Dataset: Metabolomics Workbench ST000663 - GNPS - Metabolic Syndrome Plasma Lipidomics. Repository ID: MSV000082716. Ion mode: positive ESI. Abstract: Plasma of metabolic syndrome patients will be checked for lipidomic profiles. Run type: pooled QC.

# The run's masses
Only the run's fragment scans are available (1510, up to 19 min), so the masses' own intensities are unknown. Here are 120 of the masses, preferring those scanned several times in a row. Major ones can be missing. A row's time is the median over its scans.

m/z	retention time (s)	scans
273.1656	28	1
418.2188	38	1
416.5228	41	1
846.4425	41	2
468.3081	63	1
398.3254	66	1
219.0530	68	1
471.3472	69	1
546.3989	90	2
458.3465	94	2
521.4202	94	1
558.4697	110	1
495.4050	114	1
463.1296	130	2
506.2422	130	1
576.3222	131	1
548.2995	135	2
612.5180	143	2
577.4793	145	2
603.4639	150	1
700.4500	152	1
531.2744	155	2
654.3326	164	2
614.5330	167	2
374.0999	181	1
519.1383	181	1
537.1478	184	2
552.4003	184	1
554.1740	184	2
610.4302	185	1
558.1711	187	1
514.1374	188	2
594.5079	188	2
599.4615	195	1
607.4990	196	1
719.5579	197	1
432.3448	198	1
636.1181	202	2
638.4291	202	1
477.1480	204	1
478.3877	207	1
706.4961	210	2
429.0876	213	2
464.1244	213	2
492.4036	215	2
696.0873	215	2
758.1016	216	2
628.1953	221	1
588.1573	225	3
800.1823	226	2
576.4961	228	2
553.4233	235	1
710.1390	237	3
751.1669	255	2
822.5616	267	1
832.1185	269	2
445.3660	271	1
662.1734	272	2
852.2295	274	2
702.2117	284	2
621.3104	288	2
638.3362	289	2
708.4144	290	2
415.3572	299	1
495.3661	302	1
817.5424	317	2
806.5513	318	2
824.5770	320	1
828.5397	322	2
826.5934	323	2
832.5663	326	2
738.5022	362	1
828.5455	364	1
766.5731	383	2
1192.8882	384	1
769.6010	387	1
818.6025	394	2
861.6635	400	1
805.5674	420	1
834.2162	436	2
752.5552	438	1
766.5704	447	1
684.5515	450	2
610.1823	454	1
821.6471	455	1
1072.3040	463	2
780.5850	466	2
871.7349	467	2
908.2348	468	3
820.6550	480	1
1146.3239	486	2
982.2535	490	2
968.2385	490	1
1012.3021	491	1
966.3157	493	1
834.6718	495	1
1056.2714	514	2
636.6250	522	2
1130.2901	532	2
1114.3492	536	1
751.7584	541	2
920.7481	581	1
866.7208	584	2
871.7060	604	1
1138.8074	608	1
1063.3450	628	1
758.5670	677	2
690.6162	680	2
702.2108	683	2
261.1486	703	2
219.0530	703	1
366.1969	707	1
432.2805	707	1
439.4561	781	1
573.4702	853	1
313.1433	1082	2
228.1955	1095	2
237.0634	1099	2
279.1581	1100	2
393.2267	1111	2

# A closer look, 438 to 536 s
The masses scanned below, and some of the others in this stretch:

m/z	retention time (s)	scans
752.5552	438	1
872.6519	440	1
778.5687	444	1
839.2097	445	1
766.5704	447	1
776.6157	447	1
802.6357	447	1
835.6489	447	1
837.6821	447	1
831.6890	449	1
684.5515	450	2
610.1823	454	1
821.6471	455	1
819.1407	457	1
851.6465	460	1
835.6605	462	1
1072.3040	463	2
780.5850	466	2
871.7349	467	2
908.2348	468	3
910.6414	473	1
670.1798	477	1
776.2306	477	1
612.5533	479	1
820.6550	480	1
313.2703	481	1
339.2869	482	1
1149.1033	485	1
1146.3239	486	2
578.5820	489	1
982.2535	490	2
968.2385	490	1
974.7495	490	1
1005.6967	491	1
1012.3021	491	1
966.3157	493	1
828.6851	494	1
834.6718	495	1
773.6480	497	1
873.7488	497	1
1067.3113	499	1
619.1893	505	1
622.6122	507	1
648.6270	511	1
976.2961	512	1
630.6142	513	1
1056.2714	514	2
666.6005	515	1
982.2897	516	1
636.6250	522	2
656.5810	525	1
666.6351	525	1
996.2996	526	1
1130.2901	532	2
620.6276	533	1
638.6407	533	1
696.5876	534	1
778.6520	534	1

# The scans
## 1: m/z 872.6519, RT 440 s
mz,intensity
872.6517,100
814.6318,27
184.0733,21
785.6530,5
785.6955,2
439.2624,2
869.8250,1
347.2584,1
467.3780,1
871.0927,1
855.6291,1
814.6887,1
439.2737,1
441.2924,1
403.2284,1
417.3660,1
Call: [M+H]+ of PC O-44:8, C52H90NO7P (rule-based lipid annotation).
Fragment ions:
  872.6517: C52H91NO7P+ (precursor)
  347.2584: C22H35O3+
  184.0733: C5H15NO4P+

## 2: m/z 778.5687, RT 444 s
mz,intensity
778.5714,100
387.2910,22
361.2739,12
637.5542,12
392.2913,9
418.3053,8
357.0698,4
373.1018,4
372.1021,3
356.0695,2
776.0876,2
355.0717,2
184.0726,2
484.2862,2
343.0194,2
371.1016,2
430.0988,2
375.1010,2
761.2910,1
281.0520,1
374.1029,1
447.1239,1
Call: Ion formula C45H81NO7P+; adduct and structure open. Class: Glycerophospholipids.
Fragment ions:
  778.5714: C45H81NO7P+ (precursor)
  637.5542: C43H73O3+
  418.3053: C22H45NO4P+
  392.2913: C20H43NO4P+
  387.2910: C25H39O3+
  361.2739: C23H37O3+
  184.0726: C5H15NO4P+

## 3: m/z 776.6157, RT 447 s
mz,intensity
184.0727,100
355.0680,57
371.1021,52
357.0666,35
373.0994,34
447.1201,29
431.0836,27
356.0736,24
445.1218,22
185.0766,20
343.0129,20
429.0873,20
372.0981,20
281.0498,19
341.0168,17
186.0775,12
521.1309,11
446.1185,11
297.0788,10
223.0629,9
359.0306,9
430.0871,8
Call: Level 3: PC 35:0 | C43H86NO8P | [M+H]+.
Fragment ions:
  184.0727: C5H15NO4P+

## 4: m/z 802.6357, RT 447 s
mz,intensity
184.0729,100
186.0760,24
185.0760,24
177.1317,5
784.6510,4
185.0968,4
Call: C45H89NO8P+; most likely C45H88NO8P as [M+H]+. No structure assigned.
Fragment ions:
  184.0729: C5H15NO4P+

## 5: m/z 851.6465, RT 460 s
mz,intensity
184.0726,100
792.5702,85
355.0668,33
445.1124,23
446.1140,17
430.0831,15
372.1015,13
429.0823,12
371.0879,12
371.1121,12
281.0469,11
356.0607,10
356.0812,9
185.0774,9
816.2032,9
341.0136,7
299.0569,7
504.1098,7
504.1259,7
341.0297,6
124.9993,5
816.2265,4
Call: Probably PS 39:0, C45H88NO10P, as [M+NH4]+.
Fragment ions:
  792.5702: C42H83NO10P+ loss of C3H9N
  184.0726: C5H15NO4P+

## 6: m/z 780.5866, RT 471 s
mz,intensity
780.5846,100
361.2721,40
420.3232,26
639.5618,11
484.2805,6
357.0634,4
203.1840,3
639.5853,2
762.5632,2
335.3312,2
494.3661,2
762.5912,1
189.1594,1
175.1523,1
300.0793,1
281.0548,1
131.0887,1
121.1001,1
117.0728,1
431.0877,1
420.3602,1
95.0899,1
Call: C45H83NO7P+; most likely C45H82NO7P as [M+H]+. No structure assigned.
Fragment ions:
  780.5846: C45H83NO7P+ (precursor)
  639.5853: C40H80O3P+
  484.2805: C25H43NO6P+
  361.2721: C23H37O3+
  335.3312: C23H43O+

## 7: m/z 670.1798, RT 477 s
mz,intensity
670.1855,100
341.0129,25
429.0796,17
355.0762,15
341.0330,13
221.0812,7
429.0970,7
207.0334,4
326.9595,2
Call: Likely siloxane background ion.

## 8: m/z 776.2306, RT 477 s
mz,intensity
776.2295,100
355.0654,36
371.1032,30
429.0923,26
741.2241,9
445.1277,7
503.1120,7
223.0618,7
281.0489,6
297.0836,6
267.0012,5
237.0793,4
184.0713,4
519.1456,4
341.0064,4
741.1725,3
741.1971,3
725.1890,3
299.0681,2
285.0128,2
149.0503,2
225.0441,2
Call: Likely siloxane background ion.

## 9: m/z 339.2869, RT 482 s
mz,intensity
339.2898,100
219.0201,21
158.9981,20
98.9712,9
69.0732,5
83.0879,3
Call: Ion formula C21H39O3+; adduct and structure open. May be an in-source fragment.

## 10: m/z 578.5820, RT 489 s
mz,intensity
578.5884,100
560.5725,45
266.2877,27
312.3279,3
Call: Ion formula C38H76NO2+; adduct and structure open.
Fragment ions:
  578.5884: C38H76NO2+ (precursor)
  560.5725: C38H74NO+ loss of H2O
  312.3279: C20H42NO+

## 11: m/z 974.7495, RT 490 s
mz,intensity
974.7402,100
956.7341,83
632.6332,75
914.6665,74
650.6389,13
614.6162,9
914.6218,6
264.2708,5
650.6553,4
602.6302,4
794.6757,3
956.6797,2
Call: Level 3: C54H103NO13 | [M+H]+ | Hex2Cer 18:1;O2/24:0 or isomer.
Fragment ions:
  974.7402: C54H104NO13+ (precursor)
  956.7341: C54H102NO12+ loss of H2O
  632.6332: C42H82NO2+

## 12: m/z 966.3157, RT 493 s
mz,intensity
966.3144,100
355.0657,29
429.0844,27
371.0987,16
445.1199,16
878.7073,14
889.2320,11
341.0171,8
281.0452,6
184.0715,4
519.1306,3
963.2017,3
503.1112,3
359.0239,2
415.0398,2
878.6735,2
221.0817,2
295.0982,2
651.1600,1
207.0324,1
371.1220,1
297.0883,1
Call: Likely siloxane background ion. A better scan would help confirm this.

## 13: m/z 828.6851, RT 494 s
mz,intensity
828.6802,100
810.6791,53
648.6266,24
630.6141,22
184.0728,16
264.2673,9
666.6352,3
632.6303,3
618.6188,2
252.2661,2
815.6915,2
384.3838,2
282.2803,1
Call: Ion C48H94NO9+; neutral C48H93NO9, RDBE 3; structure open.
Fragment ions:
  810.6791: C48H92NO8+ loss of H2O
  666.6352: C42H84NO4+
  648.6266: C42H82NO3+
  632.6303: C42H82NO2+
  630.6141: C42H80NO2+
  264.2673: C18H34N+

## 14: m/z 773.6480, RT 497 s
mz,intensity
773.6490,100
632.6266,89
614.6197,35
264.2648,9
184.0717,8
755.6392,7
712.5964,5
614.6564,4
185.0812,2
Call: Ion formula C44H90N2O6P+; adduct and structure open.
Fragment ions:
  773.6490: C44H90N2O6P+ (precursor)
  755.6392: C44H88N2O5P+ loss of H2O
  712.5964: C42H83NO5P+ loss of C2H7NO
  614.6564: C43H84N+
  614.6197: C42H80NO+

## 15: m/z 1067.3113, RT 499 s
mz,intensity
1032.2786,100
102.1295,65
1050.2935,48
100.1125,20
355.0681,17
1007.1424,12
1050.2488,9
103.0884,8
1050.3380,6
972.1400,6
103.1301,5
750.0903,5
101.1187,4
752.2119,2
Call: Mass differences fit H2O + NH3 to 1032.2786. Low-mass fragments fit 100.1125 C6H14N+. Formula: undetermined. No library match.

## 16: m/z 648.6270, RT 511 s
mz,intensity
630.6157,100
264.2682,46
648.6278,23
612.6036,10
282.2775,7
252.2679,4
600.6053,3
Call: Cer 18:1;O2/24:1, C42H81NO3, [M+H]+; ceramide by its class-specific fragments. Double-bond positions are not determined.
Fragment ions:
  648.6278: C42H82NO3+ (precursor)
  630.6157: C42H80NO2+ loss of H2O
  612.6036: C42H78NO+ loss of 2 H2O
  282.2775: C18H36NO+
  264.2682: C18H34N+

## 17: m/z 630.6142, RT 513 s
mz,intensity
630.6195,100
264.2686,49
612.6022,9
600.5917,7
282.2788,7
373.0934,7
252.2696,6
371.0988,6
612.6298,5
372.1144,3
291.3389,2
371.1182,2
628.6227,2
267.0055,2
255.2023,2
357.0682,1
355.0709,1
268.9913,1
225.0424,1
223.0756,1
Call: Appears at about the same time as scan 16, and together they fit one molecule, C42H81NO3, as [M+H]+ there and [M+H-H2O]+ here. That would make the ion C42H80NO2+.
Fragment ions:
  630.6195: C42H80NO2+ (precursor)
  282.2788: C18H36NO+
  264.2686: C18H34N+
  252.2696: C17H34N+

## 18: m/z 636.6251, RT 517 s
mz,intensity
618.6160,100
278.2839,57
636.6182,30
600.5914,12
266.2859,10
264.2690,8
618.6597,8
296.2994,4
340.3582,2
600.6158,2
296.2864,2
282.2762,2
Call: C41H82NO3+; most likely C41H81NO3 as [M+H]+. No structure assigned.
Fragment ions:
  618.6160: C41H80NO2+ loss of H2O
  278.2839: C19H36N+
  266.2859: C18H36N+
  264.2690: C18H34N+

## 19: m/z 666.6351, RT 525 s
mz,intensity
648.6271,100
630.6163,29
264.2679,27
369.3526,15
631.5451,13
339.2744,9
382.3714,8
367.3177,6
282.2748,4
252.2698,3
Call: [M+H]+ of Cer 42:1;O3, C42H83NO4.
Fragment ions:
  648.6271: C42H82NO3+ loss of H2O
  630.6163: C42H80NO2+ loss of 2 H2O
  264.2679: C18H34N+

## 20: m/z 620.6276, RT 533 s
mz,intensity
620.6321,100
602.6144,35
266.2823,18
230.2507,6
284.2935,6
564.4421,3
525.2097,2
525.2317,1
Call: Ion formula probably C41H82NO2+. A better scan would help confirm this.

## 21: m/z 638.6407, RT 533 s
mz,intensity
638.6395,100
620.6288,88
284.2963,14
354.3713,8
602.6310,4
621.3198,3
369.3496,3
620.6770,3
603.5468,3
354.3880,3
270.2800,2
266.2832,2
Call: Ion formula C41H84NO3+; adduct and structure open. A better scan would help confirm this.

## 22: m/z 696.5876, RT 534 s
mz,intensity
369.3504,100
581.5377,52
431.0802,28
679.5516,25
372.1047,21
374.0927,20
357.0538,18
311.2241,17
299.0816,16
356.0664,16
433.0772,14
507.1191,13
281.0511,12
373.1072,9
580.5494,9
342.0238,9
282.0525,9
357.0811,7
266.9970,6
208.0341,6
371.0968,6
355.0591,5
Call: Ion formula C45H78NO4+; adduct and structure open. A better scan would help confirm this.

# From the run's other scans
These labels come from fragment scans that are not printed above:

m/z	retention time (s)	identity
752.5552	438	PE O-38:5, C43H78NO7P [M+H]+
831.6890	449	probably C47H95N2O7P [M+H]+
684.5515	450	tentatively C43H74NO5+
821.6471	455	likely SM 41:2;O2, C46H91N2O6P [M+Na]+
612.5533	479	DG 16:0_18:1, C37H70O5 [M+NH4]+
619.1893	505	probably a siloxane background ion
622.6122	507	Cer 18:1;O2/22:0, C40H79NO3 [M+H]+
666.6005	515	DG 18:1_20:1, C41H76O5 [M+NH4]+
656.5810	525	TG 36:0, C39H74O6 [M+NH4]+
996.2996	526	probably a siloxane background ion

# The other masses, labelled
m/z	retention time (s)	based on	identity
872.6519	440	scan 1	PC O-44:8, C52H90NO7P [M+H]+
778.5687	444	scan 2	C45H81NO7P+
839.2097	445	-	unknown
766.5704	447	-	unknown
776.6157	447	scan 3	PC 35:0, C43H86NO8P [M+H]+
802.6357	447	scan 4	probably C45H88NO8P [M+H]+
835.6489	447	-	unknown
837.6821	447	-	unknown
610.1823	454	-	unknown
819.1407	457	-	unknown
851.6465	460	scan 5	likely PS 39:0, C45H88NO10P [M+NH4]+
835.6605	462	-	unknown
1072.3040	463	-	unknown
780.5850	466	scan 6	probably C45H82NO7P [M+H]+
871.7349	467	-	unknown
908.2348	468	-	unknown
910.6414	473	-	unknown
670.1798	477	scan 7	probably a siloxane background ion
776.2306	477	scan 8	probably a siloxane background ion
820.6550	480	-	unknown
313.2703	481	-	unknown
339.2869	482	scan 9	probably C21H39O3+
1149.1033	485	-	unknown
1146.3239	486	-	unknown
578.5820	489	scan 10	C38H76NO2+
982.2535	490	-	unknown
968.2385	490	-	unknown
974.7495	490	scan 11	tentatively Hex2Cer 18:1;O2/24:0 or an isomer, C54H103NO13 [M+H]+
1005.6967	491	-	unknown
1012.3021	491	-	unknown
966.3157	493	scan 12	probably a siloxane background ion
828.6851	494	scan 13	C48H94NO9+
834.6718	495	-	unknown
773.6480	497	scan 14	C44H90N2O6P+
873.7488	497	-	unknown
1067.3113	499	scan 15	unknown
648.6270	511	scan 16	Cer 18:1;O2/24:1, C42H81NO3 [M+H]+
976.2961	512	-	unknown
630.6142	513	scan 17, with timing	probably [M+H-H2O]+ of the molecule that gives 648.6270 (Cer 18:1;O2/24:1)
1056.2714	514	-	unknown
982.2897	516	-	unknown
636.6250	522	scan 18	probably C41H81NO3 [M+H]+
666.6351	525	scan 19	Cer 42:1;O3, C42H83NO4 [M+H]+
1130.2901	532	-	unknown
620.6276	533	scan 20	tentatively C41H82NO2+
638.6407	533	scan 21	probably C41H84NO3+
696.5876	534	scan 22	probably C45H78NO4+
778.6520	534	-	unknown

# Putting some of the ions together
- At 511 s, 2 masses probably come from one molecule, Cer 18:1;O2/24:1 (C42H81NO3): 648.6270 [M+H]+ and 630.6142 [M+H-H2O]+.